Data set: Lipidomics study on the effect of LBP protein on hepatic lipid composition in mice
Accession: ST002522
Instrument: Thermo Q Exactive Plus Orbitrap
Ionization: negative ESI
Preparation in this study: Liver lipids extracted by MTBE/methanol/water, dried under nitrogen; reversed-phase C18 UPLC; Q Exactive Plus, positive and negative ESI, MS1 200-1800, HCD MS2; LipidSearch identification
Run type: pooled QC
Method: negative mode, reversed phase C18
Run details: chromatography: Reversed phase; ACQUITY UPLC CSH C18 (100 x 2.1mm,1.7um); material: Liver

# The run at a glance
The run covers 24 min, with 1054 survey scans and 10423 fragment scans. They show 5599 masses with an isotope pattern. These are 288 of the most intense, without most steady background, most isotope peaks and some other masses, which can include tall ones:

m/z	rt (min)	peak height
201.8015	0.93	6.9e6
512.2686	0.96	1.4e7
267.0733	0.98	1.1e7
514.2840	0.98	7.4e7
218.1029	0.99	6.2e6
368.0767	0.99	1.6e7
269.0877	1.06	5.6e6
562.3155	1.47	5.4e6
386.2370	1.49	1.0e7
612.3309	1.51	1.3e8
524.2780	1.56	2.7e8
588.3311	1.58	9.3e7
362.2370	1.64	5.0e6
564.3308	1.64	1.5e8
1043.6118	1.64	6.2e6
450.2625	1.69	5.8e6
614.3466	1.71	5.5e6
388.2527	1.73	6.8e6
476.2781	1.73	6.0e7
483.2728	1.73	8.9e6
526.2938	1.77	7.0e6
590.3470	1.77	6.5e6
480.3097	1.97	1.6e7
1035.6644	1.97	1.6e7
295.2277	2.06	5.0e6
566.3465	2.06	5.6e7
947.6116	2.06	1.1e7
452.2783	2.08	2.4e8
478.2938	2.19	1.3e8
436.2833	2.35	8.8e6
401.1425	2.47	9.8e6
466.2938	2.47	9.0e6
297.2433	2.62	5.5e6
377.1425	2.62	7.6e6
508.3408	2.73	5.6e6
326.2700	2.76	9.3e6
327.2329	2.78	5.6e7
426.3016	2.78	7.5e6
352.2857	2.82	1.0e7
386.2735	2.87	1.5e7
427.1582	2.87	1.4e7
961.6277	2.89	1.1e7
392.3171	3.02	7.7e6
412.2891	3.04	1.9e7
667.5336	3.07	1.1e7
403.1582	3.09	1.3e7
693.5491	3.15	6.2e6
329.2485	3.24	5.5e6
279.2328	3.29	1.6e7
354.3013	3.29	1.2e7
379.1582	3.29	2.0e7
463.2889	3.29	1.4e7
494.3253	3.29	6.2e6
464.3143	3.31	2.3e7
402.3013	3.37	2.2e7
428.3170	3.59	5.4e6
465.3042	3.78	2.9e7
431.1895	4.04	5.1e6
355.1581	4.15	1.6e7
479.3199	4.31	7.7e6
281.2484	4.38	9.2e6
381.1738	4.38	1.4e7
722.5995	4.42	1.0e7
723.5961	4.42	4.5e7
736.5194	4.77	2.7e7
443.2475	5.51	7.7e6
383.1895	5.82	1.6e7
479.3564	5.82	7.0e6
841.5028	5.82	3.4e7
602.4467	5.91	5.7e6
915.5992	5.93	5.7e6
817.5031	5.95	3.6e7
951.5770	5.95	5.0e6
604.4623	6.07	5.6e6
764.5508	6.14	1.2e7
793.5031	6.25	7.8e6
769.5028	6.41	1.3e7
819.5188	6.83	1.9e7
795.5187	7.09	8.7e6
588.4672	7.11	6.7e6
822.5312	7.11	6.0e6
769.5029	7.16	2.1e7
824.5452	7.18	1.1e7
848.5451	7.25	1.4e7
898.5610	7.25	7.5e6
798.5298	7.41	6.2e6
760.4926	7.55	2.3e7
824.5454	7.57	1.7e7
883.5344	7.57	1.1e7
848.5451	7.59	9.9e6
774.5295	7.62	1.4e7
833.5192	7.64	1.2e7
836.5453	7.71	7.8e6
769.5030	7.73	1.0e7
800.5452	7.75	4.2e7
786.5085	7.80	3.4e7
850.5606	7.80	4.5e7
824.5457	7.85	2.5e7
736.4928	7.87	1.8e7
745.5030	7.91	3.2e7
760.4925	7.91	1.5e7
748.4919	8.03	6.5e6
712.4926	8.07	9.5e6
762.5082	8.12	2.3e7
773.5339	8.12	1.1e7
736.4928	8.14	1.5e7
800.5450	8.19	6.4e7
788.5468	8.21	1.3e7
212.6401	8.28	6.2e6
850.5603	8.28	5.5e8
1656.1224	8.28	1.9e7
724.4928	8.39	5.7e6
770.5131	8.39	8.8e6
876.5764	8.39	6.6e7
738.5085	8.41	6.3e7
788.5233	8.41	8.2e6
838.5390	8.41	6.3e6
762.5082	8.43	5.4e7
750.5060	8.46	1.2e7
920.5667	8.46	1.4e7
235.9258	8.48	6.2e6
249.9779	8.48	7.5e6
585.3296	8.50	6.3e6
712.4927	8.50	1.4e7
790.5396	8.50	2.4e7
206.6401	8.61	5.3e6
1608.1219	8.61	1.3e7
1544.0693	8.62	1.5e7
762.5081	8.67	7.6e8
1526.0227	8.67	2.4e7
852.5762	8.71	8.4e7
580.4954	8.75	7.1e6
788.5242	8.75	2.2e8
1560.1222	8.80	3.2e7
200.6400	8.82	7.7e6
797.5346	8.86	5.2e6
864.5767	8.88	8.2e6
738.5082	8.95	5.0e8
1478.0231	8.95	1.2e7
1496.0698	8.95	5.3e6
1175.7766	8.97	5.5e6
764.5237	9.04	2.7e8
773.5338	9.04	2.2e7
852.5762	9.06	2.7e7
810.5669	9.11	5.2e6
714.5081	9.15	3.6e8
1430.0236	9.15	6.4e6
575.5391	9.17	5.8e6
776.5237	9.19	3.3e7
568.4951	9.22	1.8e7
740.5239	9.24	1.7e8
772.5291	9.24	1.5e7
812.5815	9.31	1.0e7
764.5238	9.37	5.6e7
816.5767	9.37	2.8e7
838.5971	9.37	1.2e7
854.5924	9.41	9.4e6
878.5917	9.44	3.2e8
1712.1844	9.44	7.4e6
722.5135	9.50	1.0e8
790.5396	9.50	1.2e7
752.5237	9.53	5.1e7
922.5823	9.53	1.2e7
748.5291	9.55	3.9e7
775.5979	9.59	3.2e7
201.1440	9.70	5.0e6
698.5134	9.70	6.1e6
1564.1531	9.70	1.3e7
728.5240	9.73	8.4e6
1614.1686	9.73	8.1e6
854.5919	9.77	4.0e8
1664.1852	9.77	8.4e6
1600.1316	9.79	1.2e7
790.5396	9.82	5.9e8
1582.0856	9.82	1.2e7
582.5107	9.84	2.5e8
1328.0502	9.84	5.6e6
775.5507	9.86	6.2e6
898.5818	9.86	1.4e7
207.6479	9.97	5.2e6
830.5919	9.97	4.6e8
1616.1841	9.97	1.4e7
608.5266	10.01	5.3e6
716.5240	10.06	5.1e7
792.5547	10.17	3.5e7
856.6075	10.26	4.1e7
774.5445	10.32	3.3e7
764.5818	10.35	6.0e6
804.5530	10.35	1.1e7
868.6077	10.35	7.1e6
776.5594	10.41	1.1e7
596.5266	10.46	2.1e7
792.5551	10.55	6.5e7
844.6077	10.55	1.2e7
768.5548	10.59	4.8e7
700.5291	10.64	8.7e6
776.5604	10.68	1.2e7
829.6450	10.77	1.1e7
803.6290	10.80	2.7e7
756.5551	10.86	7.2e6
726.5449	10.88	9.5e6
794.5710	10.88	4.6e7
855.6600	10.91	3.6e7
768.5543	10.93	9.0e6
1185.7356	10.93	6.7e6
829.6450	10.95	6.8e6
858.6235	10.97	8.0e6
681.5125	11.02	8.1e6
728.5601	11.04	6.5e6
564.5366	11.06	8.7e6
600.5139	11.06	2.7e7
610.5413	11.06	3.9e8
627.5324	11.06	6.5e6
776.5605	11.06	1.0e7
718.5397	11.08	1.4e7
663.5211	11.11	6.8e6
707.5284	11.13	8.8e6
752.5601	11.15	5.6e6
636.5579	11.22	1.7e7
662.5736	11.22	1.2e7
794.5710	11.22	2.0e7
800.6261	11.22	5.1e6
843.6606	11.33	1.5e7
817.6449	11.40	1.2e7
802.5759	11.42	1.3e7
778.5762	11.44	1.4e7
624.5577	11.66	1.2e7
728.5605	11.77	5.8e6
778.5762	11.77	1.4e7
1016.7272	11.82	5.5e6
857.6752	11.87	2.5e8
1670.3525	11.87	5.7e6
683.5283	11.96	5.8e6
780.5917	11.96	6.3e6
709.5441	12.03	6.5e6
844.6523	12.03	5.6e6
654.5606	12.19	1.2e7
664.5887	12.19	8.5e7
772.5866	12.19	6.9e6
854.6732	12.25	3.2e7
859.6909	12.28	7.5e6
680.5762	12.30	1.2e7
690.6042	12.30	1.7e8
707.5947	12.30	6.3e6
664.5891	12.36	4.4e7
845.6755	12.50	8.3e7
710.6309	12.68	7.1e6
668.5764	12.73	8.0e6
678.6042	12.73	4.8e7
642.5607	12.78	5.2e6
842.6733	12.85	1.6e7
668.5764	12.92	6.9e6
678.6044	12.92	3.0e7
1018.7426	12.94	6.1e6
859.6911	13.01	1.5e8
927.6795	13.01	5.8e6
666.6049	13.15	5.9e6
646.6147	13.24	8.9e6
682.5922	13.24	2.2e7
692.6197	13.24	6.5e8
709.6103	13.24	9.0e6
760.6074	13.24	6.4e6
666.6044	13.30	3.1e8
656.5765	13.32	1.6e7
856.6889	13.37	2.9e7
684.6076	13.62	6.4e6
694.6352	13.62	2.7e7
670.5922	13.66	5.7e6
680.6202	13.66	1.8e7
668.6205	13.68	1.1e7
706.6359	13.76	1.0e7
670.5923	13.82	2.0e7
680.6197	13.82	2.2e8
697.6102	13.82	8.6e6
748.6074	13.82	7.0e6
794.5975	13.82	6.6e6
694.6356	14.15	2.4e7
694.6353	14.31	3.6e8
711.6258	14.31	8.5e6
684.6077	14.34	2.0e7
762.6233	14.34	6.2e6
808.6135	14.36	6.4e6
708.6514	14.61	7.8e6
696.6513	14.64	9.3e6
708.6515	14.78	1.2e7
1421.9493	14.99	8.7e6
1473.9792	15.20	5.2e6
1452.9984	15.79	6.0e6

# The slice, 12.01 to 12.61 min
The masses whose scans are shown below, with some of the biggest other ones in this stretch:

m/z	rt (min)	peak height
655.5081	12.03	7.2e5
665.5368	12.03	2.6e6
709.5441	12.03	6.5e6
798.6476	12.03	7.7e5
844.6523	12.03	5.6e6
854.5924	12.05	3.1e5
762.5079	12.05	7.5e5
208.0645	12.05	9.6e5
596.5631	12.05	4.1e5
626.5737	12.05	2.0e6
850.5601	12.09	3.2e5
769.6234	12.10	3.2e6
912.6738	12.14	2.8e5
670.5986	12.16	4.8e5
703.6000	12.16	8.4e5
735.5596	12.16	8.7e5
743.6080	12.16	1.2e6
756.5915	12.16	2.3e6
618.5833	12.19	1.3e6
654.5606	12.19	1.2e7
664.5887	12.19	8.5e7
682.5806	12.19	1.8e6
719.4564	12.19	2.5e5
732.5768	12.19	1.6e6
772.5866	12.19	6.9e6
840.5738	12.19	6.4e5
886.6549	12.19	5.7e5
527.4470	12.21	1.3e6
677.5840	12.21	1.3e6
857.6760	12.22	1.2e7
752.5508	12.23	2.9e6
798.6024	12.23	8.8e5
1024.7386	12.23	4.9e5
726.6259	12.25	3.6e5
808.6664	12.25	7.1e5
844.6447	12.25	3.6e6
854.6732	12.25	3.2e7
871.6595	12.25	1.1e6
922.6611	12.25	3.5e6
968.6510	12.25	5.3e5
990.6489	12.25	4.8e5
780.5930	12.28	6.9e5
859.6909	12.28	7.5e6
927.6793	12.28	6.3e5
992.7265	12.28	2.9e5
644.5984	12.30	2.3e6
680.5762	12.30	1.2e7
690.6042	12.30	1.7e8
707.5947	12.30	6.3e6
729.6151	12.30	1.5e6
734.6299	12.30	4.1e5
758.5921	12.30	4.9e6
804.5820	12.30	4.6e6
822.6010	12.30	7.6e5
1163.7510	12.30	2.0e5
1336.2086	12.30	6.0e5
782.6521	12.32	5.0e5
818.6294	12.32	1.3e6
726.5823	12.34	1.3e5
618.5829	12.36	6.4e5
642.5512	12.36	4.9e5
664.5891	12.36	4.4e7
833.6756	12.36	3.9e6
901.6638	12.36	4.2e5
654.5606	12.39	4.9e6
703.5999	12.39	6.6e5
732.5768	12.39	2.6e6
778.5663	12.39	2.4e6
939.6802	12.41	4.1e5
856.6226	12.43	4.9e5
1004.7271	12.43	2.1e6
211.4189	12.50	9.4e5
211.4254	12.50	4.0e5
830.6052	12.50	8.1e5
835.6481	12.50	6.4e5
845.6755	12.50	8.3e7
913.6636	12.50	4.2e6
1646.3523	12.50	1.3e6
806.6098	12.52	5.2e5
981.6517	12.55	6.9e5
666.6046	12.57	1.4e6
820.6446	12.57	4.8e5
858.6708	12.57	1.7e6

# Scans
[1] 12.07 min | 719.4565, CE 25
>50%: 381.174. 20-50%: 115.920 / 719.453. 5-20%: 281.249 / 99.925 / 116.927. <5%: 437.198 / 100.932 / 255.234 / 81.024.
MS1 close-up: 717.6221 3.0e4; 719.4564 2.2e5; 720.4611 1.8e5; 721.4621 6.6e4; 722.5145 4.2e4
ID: Formula candidates: C44H64ClN2O4-, score 0.19.

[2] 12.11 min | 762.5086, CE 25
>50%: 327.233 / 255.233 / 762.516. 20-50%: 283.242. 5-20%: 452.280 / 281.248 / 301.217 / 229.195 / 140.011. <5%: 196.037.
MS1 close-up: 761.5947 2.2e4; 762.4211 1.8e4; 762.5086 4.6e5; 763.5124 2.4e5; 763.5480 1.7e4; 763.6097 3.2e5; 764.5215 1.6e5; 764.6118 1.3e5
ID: [M-H]- of PE 16:0_22:6, C43H74NO8P (rule-based lipid annotation).
Assigned peaks:
  762.516: C43H73NO8P- (precursor)
  452.280: C28H38NO4-
  327.233: C22H31O2-
  301.217: C20H29O2-
  283.242: C21H31-
  281.248: C18H33O2-
  255.233: C16H31O2-
  196.037: C5H11NO5P-
  140.011: C2H7NO4P-

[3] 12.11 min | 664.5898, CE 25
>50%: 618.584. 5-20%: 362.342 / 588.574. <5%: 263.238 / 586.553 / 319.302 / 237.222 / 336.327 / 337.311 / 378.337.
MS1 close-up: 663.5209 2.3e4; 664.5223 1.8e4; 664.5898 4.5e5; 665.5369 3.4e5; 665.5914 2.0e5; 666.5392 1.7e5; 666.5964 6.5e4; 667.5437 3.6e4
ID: Composition C41H78NO5-; not identified further. Confidence 1.00.
Assigned peaks:
  618.584: C40H76NO3- (loss of CH2O2)
  362.342: C24H44NO-
  263.238: C18H31O-

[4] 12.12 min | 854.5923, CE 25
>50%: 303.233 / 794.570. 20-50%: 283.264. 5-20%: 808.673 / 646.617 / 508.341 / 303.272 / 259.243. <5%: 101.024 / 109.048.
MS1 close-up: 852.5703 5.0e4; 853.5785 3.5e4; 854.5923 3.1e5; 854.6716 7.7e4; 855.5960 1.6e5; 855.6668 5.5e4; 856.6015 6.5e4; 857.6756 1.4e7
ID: PC 18:0_20:4, C46H84NO8P, [M+HCOO]-; phosphatidylcholine by its class-specific fragments.
Assigned peaks:
  794.570: C45H81NO8P- (loss of C2H4O2)
  508.341: C25H51NO7P-
  303.233: C20H31O2-
  283.264: C18H35O2-
  259.243: C19H31-

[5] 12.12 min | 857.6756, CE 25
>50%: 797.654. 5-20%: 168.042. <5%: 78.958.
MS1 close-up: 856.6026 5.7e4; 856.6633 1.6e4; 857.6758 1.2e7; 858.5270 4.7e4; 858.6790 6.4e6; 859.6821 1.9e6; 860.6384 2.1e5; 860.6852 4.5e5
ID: [M+HCOO]- of SM 42:2;O2, C47H93N2O6P. Confidence 1.00.
Assigned peaks:
  797.654: C46H90N2O6P- (loss of C2H4O2)
  168.042: C4H11NO4P-

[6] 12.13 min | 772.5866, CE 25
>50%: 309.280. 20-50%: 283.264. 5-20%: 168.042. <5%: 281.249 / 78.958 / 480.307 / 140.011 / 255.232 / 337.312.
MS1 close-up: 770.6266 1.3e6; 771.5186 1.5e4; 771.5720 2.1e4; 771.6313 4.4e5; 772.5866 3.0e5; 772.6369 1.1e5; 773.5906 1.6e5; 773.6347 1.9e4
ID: The fragments point to phosphatidylethanolamine: PE 18:0_20:1, C43H84NO8P, [M-H]-.
Assigned peaks:
  309.280: C20H37O2-
  283.264: C18H35O2-
  281.249: C18H33O2-
  168.042: C4H11NO4P-

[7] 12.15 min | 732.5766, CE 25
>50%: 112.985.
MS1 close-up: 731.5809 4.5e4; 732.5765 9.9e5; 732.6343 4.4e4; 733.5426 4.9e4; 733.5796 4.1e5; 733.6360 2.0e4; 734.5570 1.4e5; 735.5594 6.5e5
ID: Elutes with scan 3, and the two masses fit one molecule, C40H77NO3, as [M+HCOO]- there and [M+HCOO+HCOONa]- here. So this ion is probably C42H79NNaO7-.

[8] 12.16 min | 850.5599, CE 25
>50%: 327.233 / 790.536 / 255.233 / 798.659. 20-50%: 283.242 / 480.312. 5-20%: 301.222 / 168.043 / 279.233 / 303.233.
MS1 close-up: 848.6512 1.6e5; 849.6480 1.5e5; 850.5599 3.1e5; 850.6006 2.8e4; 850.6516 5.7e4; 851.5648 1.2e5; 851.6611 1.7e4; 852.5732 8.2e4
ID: phosphatidylcholine; PC 16:0_22:6; C46H80NO8P; [M+HCOO]-.
Assigned peaks:
  790.536: C45H77NO8P- (loss of C2H4O2)
  480.312: C30H42NO4-
  327.233: C22H31O2-
  303.233: C20H31O2-
  279.233: C18H31O2-
  255.233: C16H31O2-
  168.043: C4H11NO4P-

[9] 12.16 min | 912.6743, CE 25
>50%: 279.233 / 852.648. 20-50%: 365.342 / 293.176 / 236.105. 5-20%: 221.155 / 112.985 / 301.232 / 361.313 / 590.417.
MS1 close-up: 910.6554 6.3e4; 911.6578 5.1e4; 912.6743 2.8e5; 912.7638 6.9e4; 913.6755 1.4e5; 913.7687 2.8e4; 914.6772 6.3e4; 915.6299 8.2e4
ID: [M+HCOO]- of PC 42:3, C50H94NO8P. Confidence 0.93.
Assigned peaks:
  852.648: C49H91NO8P- (loss of C2H4O2)
  365.342: C24H45O2-
  293.176: C17H25O4-
  279.233: C18H31O2-
  236.105: C9H19NO4P-
  221.155: C14H21O2-

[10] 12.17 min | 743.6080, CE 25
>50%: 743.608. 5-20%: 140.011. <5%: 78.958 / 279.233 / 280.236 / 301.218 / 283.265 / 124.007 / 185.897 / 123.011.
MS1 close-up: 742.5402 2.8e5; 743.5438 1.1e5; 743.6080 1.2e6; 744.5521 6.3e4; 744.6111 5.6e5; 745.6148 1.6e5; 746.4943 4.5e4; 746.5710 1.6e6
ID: [M-H]- of PE-Cer 40:1;O2, C42H85N2O6P. Confidence 0.96.
Assigned peaks:
  743.608: C42H84N2O6P- (precursor)
  283.265: C18H35O2-
  279.233: C18H31O2-
  140.011: C2H7NO4P-

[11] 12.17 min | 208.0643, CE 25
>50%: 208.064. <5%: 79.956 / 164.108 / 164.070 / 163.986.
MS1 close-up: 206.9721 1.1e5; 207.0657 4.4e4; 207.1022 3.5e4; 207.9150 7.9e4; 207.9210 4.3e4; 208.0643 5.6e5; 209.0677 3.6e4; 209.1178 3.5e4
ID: Tentatively 3[N-Morpholino]propane sulfonic acid, O=S(=O)(O)CCCN1CCOCC1 or a related isomer (C7H15NO4S, [M-H]-).

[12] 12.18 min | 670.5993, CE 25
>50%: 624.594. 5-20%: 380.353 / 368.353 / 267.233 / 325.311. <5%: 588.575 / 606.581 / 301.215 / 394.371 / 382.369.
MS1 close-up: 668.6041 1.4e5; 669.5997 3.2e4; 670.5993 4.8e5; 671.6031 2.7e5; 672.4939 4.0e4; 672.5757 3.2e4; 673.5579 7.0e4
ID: Composition C40H80NO6-; not identified further. Confidence 1.00. Likely class: Sphingolipids.
Assigned peaks:
  624.594: C39H78NO4- (loss of CH2O2)
  380.353: C24H46NO2-
  368.353: C23H46NO2-
  325.311: C21H41O2-
  267.233: C17H31O2-

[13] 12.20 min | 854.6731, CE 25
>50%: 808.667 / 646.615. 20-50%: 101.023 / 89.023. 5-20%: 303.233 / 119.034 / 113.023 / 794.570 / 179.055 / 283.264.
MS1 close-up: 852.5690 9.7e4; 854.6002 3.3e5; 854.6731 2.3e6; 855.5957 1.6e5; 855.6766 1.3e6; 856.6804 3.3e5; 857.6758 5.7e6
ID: Composition C49H92NO10-; not identified further. Confidence 1.00.
Assigned peaks:
  808.667: C48H90NO8- (loss of CH2O2)
  646.615: C42H80NO3-
  303.233: C20H31O2-
  283.264: C18H35O2-
  179.055: C6H11O6-
  119.034: C4H7O4-
  113.023: C5H5O3-

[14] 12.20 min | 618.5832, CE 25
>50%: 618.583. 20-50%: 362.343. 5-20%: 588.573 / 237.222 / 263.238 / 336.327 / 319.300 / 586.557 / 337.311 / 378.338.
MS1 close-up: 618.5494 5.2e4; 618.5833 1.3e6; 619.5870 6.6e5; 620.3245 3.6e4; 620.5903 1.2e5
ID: Elutes with scan 3, and together they fit one molecule, C40H77NO3, as [M+HCOO]- there and [M-H]- here. That would make the ion C40H76NO3-.
Assigned peaks:
  618.583: C40H76NO3- (precursor)
  588.573: C39H74NO2- (loss of CH2O)
  586.557: C39H72NO2- (loss of CH4O)
  378.338: C24H44NO2-
  362.343: C24H44NO-
  337.311: C22H41O2-
  336.327: C22H42NO-
  319.300: C22H39O-
  263.238: C18H31O-
  237.222: C16H29O-

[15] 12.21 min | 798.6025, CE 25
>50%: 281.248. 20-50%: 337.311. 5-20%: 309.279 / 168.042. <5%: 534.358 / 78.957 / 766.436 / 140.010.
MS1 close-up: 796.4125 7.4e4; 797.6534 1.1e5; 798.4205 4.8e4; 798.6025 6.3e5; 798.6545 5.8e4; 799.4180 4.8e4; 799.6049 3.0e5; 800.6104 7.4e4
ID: phosphatidylethanolamine; PE 40:2; C45H86NO8P; [M-H]-.
Assigned peaks:
  534.358: C27H53NO7P-
  337.311: C22H41O2-
  309.279: C20H37O2-
  281.248: C18H33O2-
  168.042: C4H11NO4P-

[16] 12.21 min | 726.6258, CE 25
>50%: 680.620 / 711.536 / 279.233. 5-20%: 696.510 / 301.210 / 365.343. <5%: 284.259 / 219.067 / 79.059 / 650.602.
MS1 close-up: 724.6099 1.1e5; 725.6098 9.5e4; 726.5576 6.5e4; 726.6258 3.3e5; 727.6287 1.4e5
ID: Composition C43H84NO7-; not identified further. Confidence 1.00. Likely class: Sphingolipids.
Assigned peaks:
  680.620: C42H82NO5- (loss of CH2O2)
  279.233: C18H31O2-

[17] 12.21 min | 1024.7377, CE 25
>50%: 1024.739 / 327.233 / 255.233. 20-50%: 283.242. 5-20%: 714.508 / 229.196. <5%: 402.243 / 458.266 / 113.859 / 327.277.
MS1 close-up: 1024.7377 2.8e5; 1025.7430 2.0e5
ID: Likely formula C61H104NO9P ([M-H]-, ion C61H103NO9P-). Confidence 0.92.
Assigned peaks:
  1024.739: C61H103NO9P- (precursor)
  458.266: C23H41NO6P-
  402.243: C27H32NO2-
  327.233: C22H31O2-
  283.242: C21H31-
  255.233: C16H31O2-
  229.196: C17H25-
Structure candidates for C61H104NO9P [M-H]-, most likely first:
  CCC=CCC=CCC=CCC=CCC=CCC=CCCC(=O)OC(COC(=O)CCCCCCCCCCCCCCC)COP(=O)(O)OCCNC(=O)CCCCCCCC=CCC=CCCCCC 0.46
  CCC=CCC=CCC=CCC=CCC=CCC=CCCC(=O)OCC(COP(=O)(O)OCCNC(=O)CCCCCCCC=CCC=CCCCCC)OC(=O)CCCCCCCCCCCCCCC 0.11
  not listed 0.43

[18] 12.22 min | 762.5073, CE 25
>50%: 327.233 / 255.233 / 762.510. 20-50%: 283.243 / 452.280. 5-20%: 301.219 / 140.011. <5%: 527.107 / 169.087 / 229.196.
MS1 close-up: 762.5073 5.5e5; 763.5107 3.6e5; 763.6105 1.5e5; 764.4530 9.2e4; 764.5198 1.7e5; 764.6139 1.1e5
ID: PE 16:0_22:6, C43H74NO8P, [M-H]-; phosphatidylethanolamine by its class-specific fragments.
Assigned peaks:
  762.510: C43H73NO8P- (precursor)
  452.280: C28H38NO4-
  327.233: C22H31O2-
  283.243: C21H31-
  255.233: C16H31O2-
  229.196: C17H25-
  169.087: C9H13O3-

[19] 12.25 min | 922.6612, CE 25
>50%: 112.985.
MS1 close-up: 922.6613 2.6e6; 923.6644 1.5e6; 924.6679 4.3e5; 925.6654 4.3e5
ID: Appears at about the same time as scan 13, and the two masses fit one molecule, C48H91NO8, as [M+HCOO]- there and [M+HCOO+HCOONa]- here. Going by this scan only: Tentative composition C50H91F3NO10-. Another ion of the same compound would help confirm this. Confidence 0.50.
Assigned peaks:
  112.985: C2F3O2-

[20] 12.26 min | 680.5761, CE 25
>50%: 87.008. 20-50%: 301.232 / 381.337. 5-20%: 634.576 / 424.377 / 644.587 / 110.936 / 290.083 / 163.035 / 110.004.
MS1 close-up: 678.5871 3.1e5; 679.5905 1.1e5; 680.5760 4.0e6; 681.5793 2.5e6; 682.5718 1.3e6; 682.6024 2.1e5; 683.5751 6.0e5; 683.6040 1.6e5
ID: Tentative composition C42H79ClNO3-. Another ion of the same compound would help confirm this.

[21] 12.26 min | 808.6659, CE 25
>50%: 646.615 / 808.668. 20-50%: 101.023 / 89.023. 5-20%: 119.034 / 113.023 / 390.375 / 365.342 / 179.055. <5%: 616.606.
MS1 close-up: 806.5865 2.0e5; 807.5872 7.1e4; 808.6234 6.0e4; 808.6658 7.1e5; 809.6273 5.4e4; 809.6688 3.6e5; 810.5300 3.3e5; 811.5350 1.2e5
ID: Elutes with scan 13, and together they fit one molecule, C48H91NO8, as [M+HCOO]- there and [M-H]- here. [M-H]- of HexCer 42:2;O2, C48H91NO8. Confidence 0.92.
Assigned peaks:
  808.668: C48H90NO8- (precursor)
  646.615: C42H80NO3- (loss of C6H10O5)
  390.375: C26H48NO-
  365.342: C24H45O2-
  179.055: C6H11O6-
  119.034: C4H7O4-
  113.023: C5H5O3-
  101.023: C4H5O3-

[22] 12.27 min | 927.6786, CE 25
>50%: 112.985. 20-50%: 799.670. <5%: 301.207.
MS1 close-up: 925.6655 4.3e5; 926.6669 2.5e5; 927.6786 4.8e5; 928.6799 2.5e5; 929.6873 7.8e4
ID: Tentative composition C49H97N2NaO10P-. Another ion of the same compound would help confirm this. Confidence 0.54.
Assigned peaks:
  799.670: C46H92N2O6P- (loss of C3H5NaO4)
  112.985: C2H2NaO4-

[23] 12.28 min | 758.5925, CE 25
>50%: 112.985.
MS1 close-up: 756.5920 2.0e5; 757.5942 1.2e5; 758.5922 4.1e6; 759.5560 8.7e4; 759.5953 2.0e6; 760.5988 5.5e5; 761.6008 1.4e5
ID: Comes out with scan 20, and the two masses fit one molecule, C42H79NO3, as [M+Cl]- there and [M+CF3COO]- here. A weak lead: Cer 42:3;O2, C42H79NO3, [M+CF3COO]-. Another ion of the same compound would help confirm this. Confidence 0.52.
Assigned peaks:
  112.985: C2F3O2-

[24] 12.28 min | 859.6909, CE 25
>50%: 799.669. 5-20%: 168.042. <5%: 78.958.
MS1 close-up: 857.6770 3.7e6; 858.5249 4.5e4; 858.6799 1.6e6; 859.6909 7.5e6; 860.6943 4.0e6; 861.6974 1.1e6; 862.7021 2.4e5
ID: Likely formula C47H95N2O6P ([M+HCOO]-, ion C48H96N2O8P-). Confidence 0.90.
Assigned peaks:
  799.669: C46H92N2O6P- (loss of C2H4O2)
  168.042: C4H11NO4P-

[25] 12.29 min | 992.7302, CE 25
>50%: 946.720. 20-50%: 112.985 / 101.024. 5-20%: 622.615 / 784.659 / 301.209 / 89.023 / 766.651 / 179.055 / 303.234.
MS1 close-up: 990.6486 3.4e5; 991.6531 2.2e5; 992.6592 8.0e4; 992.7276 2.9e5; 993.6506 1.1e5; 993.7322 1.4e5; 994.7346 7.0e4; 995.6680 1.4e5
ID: Likely formula C52H101NO13 ([M+HCOO]-, ion C53H102NO15-). Confidence 0.95. Likely class: Sphingolipids.
Assigned peaks:
  946.720: C52H100NO13- (loss of CH2O2)
  784.659: C50H88O6-•
  622.615: C40H80NO3-
  179.055: C6H11O6-
  101.024: C4H5O3-
  89.023: C3H5O3-

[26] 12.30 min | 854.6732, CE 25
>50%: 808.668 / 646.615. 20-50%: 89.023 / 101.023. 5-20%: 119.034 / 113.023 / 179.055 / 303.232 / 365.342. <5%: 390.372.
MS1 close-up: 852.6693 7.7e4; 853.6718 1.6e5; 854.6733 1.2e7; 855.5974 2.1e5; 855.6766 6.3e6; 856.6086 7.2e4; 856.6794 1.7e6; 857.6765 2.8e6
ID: Comes out with scan 21, and together they fit one molecule, C48H91NO8, as [M-H]- there and [M+HCOO]- here. The ion is then C49H92NO10-.
Assigned peaks:
  808.668: C48H90NO8- (loss of CH2O2)
  646.615: C42H80NO3-
  365.342: C24H45O2-
  303.232: C20H31O2-
  179.055: C6H11O6-
  119.034: C4H7O4-
  113.023: C5H5O3-

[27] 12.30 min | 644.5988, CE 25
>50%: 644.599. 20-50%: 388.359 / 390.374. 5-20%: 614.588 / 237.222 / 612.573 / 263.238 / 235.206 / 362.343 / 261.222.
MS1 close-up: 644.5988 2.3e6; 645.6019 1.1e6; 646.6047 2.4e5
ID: Elutes with scan 23, and the two masses fit one molecule, C42H79NO3, as [M+CF3COO]- there and [M-H]- here. That would make the ion C42H78NO3-.
Assigned peaks:
  644.599: C42H78NO3- (precursor)
  614.588: C41H76NO2- (loss of CH2O)
  612.573: C41H74NO2- (loss of CH4O)
  390.374: C26H48NO-
  388.359: C26H46NO-
  362.343: C24H44NO-
  263.238: C18H31O-
  261.222: C18H29O-
  237.222: C16H29O-
  235.206: C16H27O-

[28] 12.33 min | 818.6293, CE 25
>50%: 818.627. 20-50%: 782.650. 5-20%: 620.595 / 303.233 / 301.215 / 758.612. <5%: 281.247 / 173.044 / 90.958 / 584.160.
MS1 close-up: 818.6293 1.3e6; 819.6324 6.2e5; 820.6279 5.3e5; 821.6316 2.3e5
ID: Tentative composition C45H89NO9P-. A better scan would help confirm this.

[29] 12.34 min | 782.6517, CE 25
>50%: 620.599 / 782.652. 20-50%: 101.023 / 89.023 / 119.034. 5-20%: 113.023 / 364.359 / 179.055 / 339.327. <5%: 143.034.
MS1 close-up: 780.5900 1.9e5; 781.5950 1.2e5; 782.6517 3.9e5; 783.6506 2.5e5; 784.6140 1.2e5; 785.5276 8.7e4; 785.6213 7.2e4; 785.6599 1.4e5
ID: [M-H]- of HexCer 40:1;O2, C46H89NO8. Confidence 0.97.
Assigned peaks:
  782.652: C46H88NO8- (precursor)
  620.599: C40H78NO3- (loss of C6H10O5)
  364.359: C24H46NO-
  339.327: C22H43O2-
  179.055: C6H11O6-
  143.034: C6H7O4-
  119.034: C4H7O4-
  113.023: C5H5O3-
  101.023: C4H5O3-

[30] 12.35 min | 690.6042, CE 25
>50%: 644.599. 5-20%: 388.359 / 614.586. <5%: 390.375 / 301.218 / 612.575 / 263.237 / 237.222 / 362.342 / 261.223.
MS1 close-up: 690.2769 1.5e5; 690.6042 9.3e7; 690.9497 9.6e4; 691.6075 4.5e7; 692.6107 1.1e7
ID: Appears at about the same time as scan 23, and together they fit one molecule, C42H79NO3, as [M+CF3COO]- there and [M+HCOO]- here. The ion is then C43H80NO5-.
Assigned peaks:
  644.599: C42H78NO3- (loss of CH2O2)
  388.359: C26H46NO-

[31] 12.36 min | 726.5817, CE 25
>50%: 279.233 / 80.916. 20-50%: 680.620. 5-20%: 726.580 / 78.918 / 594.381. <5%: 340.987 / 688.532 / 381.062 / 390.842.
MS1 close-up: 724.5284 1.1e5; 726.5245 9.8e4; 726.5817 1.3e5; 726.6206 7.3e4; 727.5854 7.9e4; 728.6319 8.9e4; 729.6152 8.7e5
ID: Tentative composition C42H81NO6P-. Another ion of the same compound would help confirm this. Confidence 0.71. The spectrum may be mixed.
Assigned peaks:
  726.580: C42H81NO6P- (precursor)
  279.233: C18H31O2-

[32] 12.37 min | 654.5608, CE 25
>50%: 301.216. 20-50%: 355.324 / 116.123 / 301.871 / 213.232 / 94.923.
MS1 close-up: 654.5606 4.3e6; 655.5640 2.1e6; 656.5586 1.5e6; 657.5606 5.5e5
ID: Tentative composition C40H77ClNO3-. Another ion of the same compound would help confirm this.

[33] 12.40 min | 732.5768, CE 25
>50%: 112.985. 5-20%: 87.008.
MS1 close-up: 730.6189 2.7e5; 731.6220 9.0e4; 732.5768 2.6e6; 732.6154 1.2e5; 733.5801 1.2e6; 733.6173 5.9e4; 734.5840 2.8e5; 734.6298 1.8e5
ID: Comes out with scan 32, and the two masses fit one molecule, C40H77NO3, as [M+Cl]- there and [M+CF3COO]- here. A weak lead: Cer 40:2;O2, C40H77NO3, [M+CF3COO]-. Another ion of the same compound would help confirm this. Confidence 0.61.
Assigned peaks:
  112.985: C2F3O2-

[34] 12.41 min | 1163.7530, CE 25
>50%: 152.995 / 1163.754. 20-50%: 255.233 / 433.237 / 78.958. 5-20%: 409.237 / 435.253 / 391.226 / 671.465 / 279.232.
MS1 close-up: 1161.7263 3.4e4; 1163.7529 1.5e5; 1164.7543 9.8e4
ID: Tentative composition C61H113O16P2-. Confidence 0.53. Likely class: Glycerophospholipids.
Assigned peaks:
  1163.754: C61H113O16P2- (precursor)
  671.465: C37H68O8P-
  435.253: C28H35O4-
  433.237: C28H33O4-
  409.237: C26H33O4-
  391.226: C19H36O6P-
  279.232: C18H31O2-
  255.233: C16H31O2-
  152.995: C3H6O5P-
  78.958: O3P-

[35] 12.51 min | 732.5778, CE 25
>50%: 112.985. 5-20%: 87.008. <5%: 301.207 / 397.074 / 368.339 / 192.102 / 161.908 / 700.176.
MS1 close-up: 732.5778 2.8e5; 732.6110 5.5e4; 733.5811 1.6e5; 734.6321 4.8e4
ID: Comes out with scan 32, and together they fit one molecule, C40H77NO3, as [M+Cl]- there and [M+CF3COO]- here. That would make the ion C42H77F3NO5-.
Assigned peaks:
  112.985: C2F3O2-

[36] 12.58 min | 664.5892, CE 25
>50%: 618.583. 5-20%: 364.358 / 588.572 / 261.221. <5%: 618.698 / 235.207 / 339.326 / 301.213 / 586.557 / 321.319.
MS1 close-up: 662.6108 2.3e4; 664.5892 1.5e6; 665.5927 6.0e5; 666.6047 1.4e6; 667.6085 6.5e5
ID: Elutes with scan 33, and together they fit one molecule, C40H77NO3, as [M+CF3COO]- there and [M+HCOO]- here. So this ion is probably C41H78NO5-.
Assigned peaks:
  618.583: C40H76NO3- (loss of CH2O2)
  588.572: C39H74NO2- (loss of C2H4O3)
  364.358: C24H46NO-

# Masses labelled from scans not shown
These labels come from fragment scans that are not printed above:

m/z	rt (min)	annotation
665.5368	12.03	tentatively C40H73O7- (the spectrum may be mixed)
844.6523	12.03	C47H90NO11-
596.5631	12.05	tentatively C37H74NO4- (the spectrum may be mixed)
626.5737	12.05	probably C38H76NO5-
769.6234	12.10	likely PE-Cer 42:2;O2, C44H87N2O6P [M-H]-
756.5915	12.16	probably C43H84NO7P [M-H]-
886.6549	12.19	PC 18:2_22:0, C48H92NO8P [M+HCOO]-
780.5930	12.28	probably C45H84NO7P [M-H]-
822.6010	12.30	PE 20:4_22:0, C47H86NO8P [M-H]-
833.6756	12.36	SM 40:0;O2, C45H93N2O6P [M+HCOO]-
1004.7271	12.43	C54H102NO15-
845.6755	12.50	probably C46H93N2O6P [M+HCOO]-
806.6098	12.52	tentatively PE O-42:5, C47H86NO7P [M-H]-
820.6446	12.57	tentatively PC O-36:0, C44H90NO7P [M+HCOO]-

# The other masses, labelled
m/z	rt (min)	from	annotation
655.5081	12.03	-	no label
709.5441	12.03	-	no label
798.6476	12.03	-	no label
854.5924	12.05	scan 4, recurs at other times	PC 18:0_20:4, C46H84NO8P [M+HCOO]- (perhaps background, or a peak's tail)
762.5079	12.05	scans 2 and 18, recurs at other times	PE 16:0_22:6, C43H74NO8P [M-H]- (perhaps background, or a peak's tail)
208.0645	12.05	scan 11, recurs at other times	tentatively 3[N-Morpholino]propane sulfonic acid or an isomer, C7H15NO4S [M-H]-, usually a lab contaminant (perhaps background, or a peak's tail)
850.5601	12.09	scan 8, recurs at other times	PC 16:0_22:6, C46H80NO8P [M+HCOO]- (perhaps background, or a peak's tail)
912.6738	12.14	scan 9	PC 42:3, C50H94NO8P [M+HCOO]-
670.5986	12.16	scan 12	C40H80NO6-
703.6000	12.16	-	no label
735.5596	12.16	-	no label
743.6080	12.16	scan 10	PE-Cer 40:1;O2, C42H85N2O6P [M-H]-
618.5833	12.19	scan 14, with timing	probably [M-H]- of the molecule that gives 664.5887 (C40H77NO3)
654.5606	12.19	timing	probably [M+Cl]- of the molecule that gives 664.5887 (C40H77NO3)
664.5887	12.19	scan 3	C41H78NO5-, which with 618.5833, 654.5606 and 732.5768 fits [M+HCOO]- of C40H77NO3
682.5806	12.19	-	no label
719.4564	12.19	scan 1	no label
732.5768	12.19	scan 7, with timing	probably [M+HCOO+HCOONa]- of the molecule that gives 664.5887 (C40H77NO3)
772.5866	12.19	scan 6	PE 18:0_20:1, C43H84NO8P [M-H]-
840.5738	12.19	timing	probably [M-H+HCOONa]- of the molecule that gives 772.5866 (PE 18:0_20:1)
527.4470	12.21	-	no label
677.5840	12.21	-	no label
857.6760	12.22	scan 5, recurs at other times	SM 42:2;O2, C47H93N2O6P [M+HCOO]- (perhaps background, or a peak's tail)
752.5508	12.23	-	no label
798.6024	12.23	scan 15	PE 40:2, C45H86NO8P [M-H]-
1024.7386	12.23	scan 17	probably C61H104NO9P [M-H]-
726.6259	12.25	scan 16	C43H84NO7-
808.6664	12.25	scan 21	HexCer 42:2;O2, C48H91NO8 [M-H]-
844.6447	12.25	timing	probably [M+Cl]- of the molecule that gives 808.6664 (HexCer 42:2;O2)
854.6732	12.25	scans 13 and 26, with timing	probably [M+HCOO]- of the molecule that gives 808.6664 (HexCer 42:2;O2)
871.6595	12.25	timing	probably [M+NO3]- of the molecule that gives 808.6664 (HexCer 42:2;O2)
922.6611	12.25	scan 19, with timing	probably [M+CF3COO]- of the molecule that gives 808.6664 (HexCer 42:2;O2)
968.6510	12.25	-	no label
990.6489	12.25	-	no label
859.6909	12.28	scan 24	probably C47H95N2O6P [M+HCOO]-
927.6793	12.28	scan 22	tentatively C49H97N2NaO10P-
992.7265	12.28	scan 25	probably C52H101NO13 [M+HCOO]-
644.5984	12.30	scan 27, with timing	probably [M-H]- of the molecule that gives 758.5921 (tentatively Cer 42:3;O2)
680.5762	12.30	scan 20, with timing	probably [M+Cl]- of the molecule that gives 758.5921 (tentatively Cer 42:3;O2)
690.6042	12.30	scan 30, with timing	probably [M+HCOO]- of the molecule that gives 758.5921 (tentatively Cer 42:3;O2)
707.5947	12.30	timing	probably [M+NO3]- of the molecule that gives 758.5921 (tentatively Cer 42:3;O2)
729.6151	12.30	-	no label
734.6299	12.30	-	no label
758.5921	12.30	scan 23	tentatively Cer 42:3;O2, C42H79NO3 [M+CF3COO]-
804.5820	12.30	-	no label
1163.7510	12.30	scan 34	tentatively C61H113O16P2-
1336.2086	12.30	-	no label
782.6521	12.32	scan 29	HexCer 40:1;O2, C46H89NO8 [M-H]-
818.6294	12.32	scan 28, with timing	tentatively C45H89NO9P-, though it may just be [M+Cl]- of the molecule that gives 782.6521 (HexCer 40:1;O2)
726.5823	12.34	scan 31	tentatively C42H81NO6P- (the spectrum may be mixed)
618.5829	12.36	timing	probably [M-H]- of the molecule that gives 732.5768 (tentatively Cer 40:2;O2)
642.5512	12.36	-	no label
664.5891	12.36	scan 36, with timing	probably [M+HCOO]- of the molecule that gives 732.5768 (tentatively Cer 40:2;O2)
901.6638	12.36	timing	probably [M+HCOO+HCOONa]- of the molecule that gives 833.6756 (SM 40:0;O2)
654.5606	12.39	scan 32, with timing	probably [M+Cl]- of the molecule that gives 732.5768 (tentatively Cer 40:2;O2)
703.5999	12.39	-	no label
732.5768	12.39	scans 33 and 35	tentatively Cer 40:2;O2, C40H77NO3 [M+CF3COO]-
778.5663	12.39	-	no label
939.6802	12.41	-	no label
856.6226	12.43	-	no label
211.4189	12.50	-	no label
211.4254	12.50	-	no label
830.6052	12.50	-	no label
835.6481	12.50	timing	probably [M+Cl]- of the molecule that gives 845.6755 (C46H93N2O6P)
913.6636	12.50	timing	probably [M+HCOO+HCOONa]- of the molecule that gives 845.6755 (C46H93N2O6P)
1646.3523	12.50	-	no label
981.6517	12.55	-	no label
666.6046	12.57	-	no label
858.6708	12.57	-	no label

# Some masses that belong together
- At 12.19 min, 2 masses probably come from one molecule, PE 18:0_20:1 (C43H84NO8P): 772.5866 [M-H]- and 840.5738 [M-H+HCOONa]-.
- At 12.19 min, 4 masses probably come from one molecule, C40H77NO3: 664.5887 [M+HCOO]-, 618.5833 [M-H]-, 654.5606 [M+Cl]- and 732.5768 [M+HCOO+HCOONa]-.
- At 12.25 min, 5 masses probably come from one molecule, HexCer 42:2;O2 (C48H91NO8): 808.6664 [M-H]-, 854.6732 [M+HCOO]-, 844.6447 [M+Cl]-, 871.6595 [M+NO3]- and 922.6611 [M+CF3COO]-.
- At 12.30 min, 5 masses probably come from one molecule, tentatively Cer 42:3;O2 (C42H79NO3): 758.5921 [M+CF3COO]-, 644.5984 [M-H]-, 690.6042 [M+HCOO]-, 680.5762 [M+Cl]- and 707.5947 [M+NO3]-.
- At 12.36 min, 2 masses probably come from one molecule, SM 40:0;O2 (C45H93N2O6P): 833.6756 [M+HCOO]- and 901.6638 [M+HCOO+HCOONa]-.
- At 12.39 min, 4 masses probably come from one molecule, tentatively Cer 40:2;O2 (C40H77NO3): 732.5768 [M+CF3COO]-, 618.5829 [M-H]-, 664.5891 [M+HCOO]- and 654.5606 [M+Cl]-.
- At 12.50 min, 3 masses probably come from one molecule, C46H93N2O6P: 845.6755 [M+HCOO]-, 835.6481 [M+Cl]- and 913.6636 [M+HCOO+HCOONa]-.